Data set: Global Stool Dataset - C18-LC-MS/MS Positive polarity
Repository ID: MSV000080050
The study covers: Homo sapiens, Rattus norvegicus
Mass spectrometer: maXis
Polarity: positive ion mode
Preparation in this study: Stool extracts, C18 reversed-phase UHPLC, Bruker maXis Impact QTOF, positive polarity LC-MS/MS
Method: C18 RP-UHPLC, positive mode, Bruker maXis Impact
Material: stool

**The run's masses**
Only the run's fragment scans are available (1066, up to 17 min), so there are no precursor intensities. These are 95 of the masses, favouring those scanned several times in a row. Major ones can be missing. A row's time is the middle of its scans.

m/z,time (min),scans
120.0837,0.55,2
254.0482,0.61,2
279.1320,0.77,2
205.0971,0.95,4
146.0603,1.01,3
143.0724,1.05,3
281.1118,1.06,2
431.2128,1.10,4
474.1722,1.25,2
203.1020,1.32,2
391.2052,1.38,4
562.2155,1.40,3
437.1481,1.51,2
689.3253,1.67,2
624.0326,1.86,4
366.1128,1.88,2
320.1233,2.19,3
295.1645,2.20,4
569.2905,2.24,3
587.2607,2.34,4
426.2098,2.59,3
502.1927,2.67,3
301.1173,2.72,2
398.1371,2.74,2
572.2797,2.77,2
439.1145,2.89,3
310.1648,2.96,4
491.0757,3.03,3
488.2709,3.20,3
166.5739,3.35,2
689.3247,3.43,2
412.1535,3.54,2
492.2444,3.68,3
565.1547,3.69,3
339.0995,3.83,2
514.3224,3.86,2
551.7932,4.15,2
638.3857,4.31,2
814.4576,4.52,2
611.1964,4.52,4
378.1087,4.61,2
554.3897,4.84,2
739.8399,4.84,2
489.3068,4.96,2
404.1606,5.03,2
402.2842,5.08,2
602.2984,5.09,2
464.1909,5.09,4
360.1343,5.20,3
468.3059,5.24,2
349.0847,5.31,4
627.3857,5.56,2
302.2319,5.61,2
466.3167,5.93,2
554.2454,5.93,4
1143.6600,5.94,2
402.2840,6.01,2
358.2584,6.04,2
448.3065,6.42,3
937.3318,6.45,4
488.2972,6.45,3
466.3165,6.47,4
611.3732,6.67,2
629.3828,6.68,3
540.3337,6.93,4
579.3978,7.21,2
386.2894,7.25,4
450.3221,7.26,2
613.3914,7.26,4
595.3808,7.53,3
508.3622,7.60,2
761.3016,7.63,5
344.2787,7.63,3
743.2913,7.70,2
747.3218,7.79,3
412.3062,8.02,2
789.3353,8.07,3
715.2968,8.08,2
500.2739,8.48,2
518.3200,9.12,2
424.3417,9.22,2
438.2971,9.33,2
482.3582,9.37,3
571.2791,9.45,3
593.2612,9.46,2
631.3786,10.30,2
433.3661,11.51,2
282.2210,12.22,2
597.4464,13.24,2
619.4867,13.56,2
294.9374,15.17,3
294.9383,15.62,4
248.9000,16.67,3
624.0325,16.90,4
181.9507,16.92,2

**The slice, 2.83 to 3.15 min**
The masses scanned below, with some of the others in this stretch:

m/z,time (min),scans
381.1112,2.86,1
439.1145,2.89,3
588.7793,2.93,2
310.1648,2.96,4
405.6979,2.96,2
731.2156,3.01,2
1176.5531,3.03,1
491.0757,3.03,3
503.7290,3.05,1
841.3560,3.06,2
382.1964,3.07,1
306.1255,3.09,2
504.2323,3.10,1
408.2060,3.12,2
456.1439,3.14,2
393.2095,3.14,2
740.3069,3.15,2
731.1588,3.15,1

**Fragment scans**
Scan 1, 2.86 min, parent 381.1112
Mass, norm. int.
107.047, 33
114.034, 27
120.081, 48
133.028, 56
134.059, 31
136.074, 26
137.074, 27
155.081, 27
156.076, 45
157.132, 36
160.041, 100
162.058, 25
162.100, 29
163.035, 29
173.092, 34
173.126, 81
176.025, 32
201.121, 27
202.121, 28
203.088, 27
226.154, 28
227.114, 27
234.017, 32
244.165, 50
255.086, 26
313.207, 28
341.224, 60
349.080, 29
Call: C17H21N2O6S+; most likely C17H20N2O6S as [M+H]+. No structure assigned. This scan alone may not settle the call. (p = 0.84).
Chance of each structure for C17H20N2O6S [M+H]+: COC1(NC(=O)COc2ccccc2)C(=O)N2C(C(=O)O)C(C)(C)SC21 (0.10) | COC(C(=O)NC1C(=O)N2C1SC(C)(C)C2C(=O)O)c1ccc(O)cc1 (in silico) (0.05) | COC(C(=O)NC1C(=O)N2C1SC(C)(C)C2C(=O)O)c1ccccc1O (in silico) (0.04) | COC1(NC(=O)C(O)c2ccccc2)C(=O)N2C(C(=O)O)C(C)(C)SC21 (0.03) | not listed (0.78)
Peak assignments: m/z 120.081 C8H10N+ | m/z 133.028 C8H5O2+ | m/z 134.059 C8H8NO+ | m/z 136.074 C8H10NO+ | m/z 137.074 C4H13N2OS+ | m/z 155.081 C7H11N2O2+ | m/z 160.041 C6H10NO2S+ | m/z 162.058 C6H12NO2S+ | m/z 163.035 C4H7N2O5+ | m/z 173.092 C7H13N2O3+ | m/z 201.121 C9H17N2O3+ | m/z 202.121 C13H16NO+ | m/z 203.088 C13H15S+

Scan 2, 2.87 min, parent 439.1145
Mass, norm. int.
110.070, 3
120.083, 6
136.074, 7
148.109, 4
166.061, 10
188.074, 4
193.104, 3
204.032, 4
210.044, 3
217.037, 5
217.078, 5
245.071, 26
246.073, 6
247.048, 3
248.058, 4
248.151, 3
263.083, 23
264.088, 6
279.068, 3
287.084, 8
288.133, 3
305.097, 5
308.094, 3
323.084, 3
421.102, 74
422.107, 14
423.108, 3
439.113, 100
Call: Precursor loses H2O to 421.102, C6H8O6 to 263.083. Candidate ion formulas, none certain: C17H24N2NaO8S+ 0.13. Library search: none.

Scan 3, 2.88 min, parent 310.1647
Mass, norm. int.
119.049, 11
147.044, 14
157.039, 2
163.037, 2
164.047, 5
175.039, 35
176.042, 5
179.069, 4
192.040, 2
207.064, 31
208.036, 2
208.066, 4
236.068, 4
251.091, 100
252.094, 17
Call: [M]+, C16H24NO5, C(=CC(=O)OCC[N+](C)(C)C)c1cc(OC)c(O)c(OC)c1, Sinapine [level 2].
Peak assignments: m/z 119.049 C8H7O+ | m/z 147.044 C9H7O2+ coumaroyl acylium | m/z 163.037 C9H7O3+ caffeoyl acylium | m/z 179.069 C10H11O3+ from *C=Cc1cc(OC)c(O)c(OC)c1 | m/z 207.064 C11H11O4+ from *C(=O)C=Cc1cc(OC)c(O)c(OC)c1 | m/z 251.091 C13H15O5+ from *CCOC(=O)C=Cc1cc(OC)c(O)c(OC)c1

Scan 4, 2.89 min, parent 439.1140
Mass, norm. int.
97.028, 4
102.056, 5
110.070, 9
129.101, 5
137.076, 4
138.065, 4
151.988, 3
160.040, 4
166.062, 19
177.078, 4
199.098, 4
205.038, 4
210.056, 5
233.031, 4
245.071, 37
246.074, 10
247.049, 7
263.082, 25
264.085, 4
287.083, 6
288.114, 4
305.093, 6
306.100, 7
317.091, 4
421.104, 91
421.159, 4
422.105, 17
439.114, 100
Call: Precursor loses H2O to 421.104, C6H8O6 to 263.082. Low-mass fragments fit 102.056 C4H8NO2+. Formula: undetermined. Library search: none.

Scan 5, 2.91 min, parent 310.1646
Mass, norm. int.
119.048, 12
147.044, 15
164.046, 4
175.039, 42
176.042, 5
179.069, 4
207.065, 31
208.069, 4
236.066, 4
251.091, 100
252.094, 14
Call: [M]+ of Sinapine (C16H24NO5); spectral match. COc1cc(C=CC(=O)OCC[N+](C)(C)C)cc(OC)c1O.
Peak assignments: m/z 119.048 C8H7O+ | m/z 147.044 C9H7O2+ coumaroyl acylium | m/z 179.069 C10H11O3+ from *C=Cc1cc(OC)c(O)c(OC)c1 | m/z 207.065 C11H11O4+ from *C(=O)C=Cc1cc(OC)c(O)c(OC)c1 | m/z 251.091 C13H15O5+ from *CCOC(=O)C=Cc1cc(OC)c(O)c(OC)c1

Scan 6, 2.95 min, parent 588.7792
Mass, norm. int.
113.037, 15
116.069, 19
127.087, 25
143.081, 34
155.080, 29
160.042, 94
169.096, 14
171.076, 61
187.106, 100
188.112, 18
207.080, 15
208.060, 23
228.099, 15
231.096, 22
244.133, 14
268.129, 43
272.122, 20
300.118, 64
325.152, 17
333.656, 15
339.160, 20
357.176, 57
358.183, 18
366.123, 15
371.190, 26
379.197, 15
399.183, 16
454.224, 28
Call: Low-mass fragments fit 116.069 C5H10NO2+. Formula: undetermined. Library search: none.

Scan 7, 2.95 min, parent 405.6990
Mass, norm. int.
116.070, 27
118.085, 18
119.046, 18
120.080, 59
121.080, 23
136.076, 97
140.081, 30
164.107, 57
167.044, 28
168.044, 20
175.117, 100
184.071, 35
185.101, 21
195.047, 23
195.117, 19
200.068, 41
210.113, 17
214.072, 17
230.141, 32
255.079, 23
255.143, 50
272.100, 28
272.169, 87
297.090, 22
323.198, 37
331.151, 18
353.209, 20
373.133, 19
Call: Low-mass fragments fit 118.085 C5H12NO2+, 116.070 C5H10NO2+. Formula: undetermined. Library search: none.

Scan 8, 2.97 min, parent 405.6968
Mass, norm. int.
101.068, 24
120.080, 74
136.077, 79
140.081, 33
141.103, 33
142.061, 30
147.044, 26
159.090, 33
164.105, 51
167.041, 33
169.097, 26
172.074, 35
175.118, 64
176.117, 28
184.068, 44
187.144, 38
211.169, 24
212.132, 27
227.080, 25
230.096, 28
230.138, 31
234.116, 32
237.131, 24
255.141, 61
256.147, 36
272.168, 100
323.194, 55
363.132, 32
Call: Low-mass fragments fit 141.103 C7H13N2O+. Formula: undetermined. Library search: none.

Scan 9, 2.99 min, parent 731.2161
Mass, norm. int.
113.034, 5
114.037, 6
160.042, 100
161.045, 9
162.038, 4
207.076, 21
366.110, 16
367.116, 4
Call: The ion is C32H39N6O10S2+. (p = 0.99).
Peak assignments: m/z 113.034 C4H5N2O2+ | m/z 114.037 C5H8NS+ | m/z 160.042 C6H10NO2S+ | m/z 207.076 C10H11N2O3+

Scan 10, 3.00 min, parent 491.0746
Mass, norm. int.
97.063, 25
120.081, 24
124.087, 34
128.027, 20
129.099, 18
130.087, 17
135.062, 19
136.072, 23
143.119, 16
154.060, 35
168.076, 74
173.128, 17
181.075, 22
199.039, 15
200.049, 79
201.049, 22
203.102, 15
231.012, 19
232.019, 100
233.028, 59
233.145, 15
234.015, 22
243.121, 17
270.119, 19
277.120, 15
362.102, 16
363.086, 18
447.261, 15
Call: Low-mass fragments fit 143.119 C7H15N2O+, 130.087 C6H12NO2+. Formula: undetermined. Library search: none.

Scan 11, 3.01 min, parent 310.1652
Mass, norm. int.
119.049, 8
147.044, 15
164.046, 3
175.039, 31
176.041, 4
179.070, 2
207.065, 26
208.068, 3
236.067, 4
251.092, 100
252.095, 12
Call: Level 2: Sinapine | C16H24NO5 | [M]+ | COc1cc(C=CC(=O)OCC[N+](C)(C)C)cc(OC)c1O.
Peak assignments: m/z 119.049 C8H7O+ | m/z 147.044 C9H7O2+ coumaroyl acylium | m/z 179.070 C10H11O3+ from *C=Cc1cc(OC)c(O)c(OC)c1 | m/z 207.065 C11H11O4+ from *C(=O)C=Cc1cc(OC)c(O)c(OC)c1 | m/z 251.092 C13H15O5+ from *CCOC(=O)C=Cc1cc(OC)c(O)c(OC)c1

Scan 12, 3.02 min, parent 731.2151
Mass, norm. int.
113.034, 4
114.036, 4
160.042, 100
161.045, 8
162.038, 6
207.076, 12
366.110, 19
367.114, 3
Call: The ion is C32H39N6O10S2+. (p = 0.99).
Peak assignments: m/z 114.036 C5H8NS+ | m/z 160.042 C6H10NO2S+ | m/z 207.076 C10H11N2O3+

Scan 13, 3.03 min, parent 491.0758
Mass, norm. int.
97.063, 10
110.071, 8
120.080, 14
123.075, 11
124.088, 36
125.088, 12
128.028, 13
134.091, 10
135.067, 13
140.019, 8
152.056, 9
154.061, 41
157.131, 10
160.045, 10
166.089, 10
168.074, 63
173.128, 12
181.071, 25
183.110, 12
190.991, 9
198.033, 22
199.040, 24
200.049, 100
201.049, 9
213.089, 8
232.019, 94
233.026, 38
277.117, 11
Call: Formula: undetermined. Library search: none.

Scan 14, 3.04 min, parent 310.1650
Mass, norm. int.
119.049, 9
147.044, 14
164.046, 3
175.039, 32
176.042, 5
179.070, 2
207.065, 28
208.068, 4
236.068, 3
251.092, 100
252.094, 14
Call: Level 2: Sinapine | C16H24NO5 | [M]+ | C(=O)(C=Cc1cc(OC)c(O)c(OC)c1)OCC[N+](C)(C)C.
Peak assignments: m/z 119.049 C8H7O+ | m/z 147.044 C9H7O2+ coumaroyl acylium | m/z 179.070 C10H11O3+ from *C=Cc1cc(OC)c(O)c(OC)c1 | m/z 207.065 C11H11O4+ from *C(=O)C=Cc1cc(OC)c(O)c(OC)c1 | m/z 251.092 C13H15O5+ from *CCOC(=O)C=Cc1cc(OC)c(O)c(OC)c1

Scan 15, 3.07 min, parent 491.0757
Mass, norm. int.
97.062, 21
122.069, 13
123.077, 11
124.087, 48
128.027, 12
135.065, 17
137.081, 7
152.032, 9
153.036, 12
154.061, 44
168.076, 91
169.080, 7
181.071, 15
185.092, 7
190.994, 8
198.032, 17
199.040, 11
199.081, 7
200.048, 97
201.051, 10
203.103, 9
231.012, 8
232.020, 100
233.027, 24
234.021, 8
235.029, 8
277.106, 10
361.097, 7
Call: Candidate ion formulas, none certain: C24H20NaO8S+ 0.15. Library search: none.

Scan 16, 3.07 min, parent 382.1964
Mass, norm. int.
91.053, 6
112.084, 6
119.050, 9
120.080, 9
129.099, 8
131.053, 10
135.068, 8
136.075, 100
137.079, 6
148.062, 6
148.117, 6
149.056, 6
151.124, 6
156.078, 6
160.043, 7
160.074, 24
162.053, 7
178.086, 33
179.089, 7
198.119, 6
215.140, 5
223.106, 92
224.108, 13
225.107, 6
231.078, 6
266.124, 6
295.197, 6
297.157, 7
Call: C18H28N3O6+; most likely C18H27N3O6 as [M+H]+. No structure assigned. (p = 0.93).
Chance of each structure for C18H27N3O6 [M+H]+: Ser-Tyr-Leu, CC(C)CC(NC(=O)C(Cc1ccc(O)cc1)NC(=O)C(N)CO)C(=O)O (0.08) | Ser-Tyr-Ile, CCC(C)C(NC(=O)C(Cc1ccc(O)cc1)NC(=O)C(N)CO)C(=O)O (0.07) | Tyr-Ser-Leu, CC(C)CC(NC(=O)C(CO)NC(=O)C(N)Cc1ccc(O)cc1)C(=O)O (0.03) | not listed (0.82)
Peak assignments: m/z 91.053 C7H7+ | m/z 119.050 C8H7O+ | m/z 120.080 C8H10N+ | m/z 136.075 C8H10NO+ | m/z 149.056 C4H9N2O4+ | m/z 151.124 C9H15N2+ | m/z 160.074 C10H10NO+ | m/z 162.053 C9H8NO2+ | m/z 178.086 C10H12NO2+ | m/z 215.140 C10H19N2O3+ | m/z 223.106 C11H15N2O3+ | m/z 225.107 C7H17N2O6+

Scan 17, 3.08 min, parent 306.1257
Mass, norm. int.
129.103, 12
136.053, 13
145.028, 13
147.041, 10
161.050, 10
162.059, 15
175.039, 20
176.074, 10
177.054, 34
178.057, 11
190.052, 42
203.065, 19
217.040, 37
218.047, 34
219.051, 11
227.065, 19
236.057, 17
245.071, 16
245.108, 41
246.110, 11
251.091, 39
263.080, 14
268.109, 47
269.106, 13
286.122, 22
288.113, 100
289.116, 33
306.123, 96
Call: Tentatively NCCNc1cc2c(cc1F)c(=O)c(C(=O)O)cn2C1CC1 (C15H16FN3O3, [M+H]+). (p = 0.70).
Chance of each structure for C15H16FN3O3 [M+H]+: NCCNc1cc2c(cc1F)c(=O)c(C(=O)O)cn2C1CC1 (0.70) | not listed (0.30)
Peak assignments: m/z 129.103 C6H13N2O+ | m/z 161.050 C9H6FN2+ | m/z 175.039 C10H7O3+ | m/z 177.054 C10H9O3+ | m/z 217.040 C11H6FN2O2+ loss of C4H11NO | m/z 245.071 C13H10FN2O2+ loss of C2H7NO | m/z 245.108 C14H14FN2O+ loss of CH3NO2 | m/z 263.080 C13H12FN2O3+ loss of C2H5N | m/z 288.113 C15H15FN3O2+ loss of H2O | m/z 306.123 precursor

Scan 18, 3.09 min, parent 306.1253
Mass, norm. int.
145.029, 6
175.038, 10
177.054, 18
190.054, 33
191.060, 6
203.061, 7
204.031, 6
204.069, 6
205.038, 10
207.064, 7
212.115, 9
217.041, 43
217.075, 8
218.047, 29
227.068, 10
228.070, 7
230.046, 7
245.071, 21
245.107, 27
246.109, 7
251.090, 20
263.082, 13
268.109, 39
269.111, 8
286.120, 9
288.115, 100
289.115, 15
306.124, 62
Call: Likely NCCNc1cc2c(cc1F)c(=O)c(C(=O)O)cn2C1CC1 (C15H16FN3O3, [M+H]+). (p = 0.71).
Chance of each structure for C15H16FN3O3 [M+H]+: NCCNc1cc2c(cc1F)c(=O)c(C(=O)O)cn2C1CC1 (0.71) | not listed (0.29)
Peak assignments: m/z 175.038 C10H7O3+ | m/z 177.054 C10H9O3+ | m/z 217.041 C11H6FN2O2+ loss of C4H11NO | m/z 245.071 C13H10FN2O2+ loss of C2H7NO | m/z 245.107 C14H14FN2O+ loss of CH3NO2 | m/z 263.082 C13H12FN2O3+ loss of C2H5N | m/z 286.120 C15H16N3O3+ loss of HF | m/z 288.115 C15H15FN3O2+ loss of H2O | m/z 306.124 precursor

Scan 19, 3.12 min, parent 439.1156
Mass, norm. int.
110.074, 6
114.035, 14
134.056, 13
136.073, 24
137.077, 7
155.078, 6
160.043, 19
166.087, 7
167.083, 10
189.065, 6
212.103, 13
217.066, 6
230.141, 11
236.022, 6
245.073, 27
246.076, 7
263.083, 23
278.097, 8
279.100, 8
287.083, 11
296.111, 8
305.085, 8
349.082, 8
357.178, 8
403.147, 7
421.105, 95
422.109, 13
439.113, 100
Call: Precursor loses H2O to 421.105, C6H8O6 to 263.083. Candidate ion formulas, none certain: C19H23N2O8S+ 0.32. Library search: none.

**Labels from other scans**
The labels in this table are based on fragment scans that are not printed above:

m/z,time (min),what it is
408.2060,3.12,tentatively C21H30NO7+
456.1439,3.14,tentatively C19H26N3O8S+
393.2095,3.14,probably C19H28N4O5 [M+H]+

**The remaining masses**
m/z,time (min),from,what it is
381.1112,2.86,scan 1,probably C17H20N2O6S [M+H]+
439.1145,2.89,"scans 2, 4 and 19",not assigned
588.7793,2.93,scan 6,not assigned
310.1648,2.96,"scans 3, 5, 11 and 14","putatively Sinapine, C16H24NO5 [M]+"
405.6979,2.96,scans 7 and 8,not assigned
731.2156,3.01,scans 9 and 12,C32H39N6O10S2+
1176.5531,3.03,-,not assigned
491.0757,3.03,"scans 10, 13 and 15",not assigned
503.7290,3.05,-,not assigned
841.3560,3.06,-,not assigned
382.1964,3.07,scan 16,probably C18H27N3O6 [M+H]+
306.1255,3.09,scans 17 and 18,"likely NCCNc1cc2c(cc1F)c(=O)c(C(=O)O)cn2C1CC1, C15H16FN3O3 [M+H]+"
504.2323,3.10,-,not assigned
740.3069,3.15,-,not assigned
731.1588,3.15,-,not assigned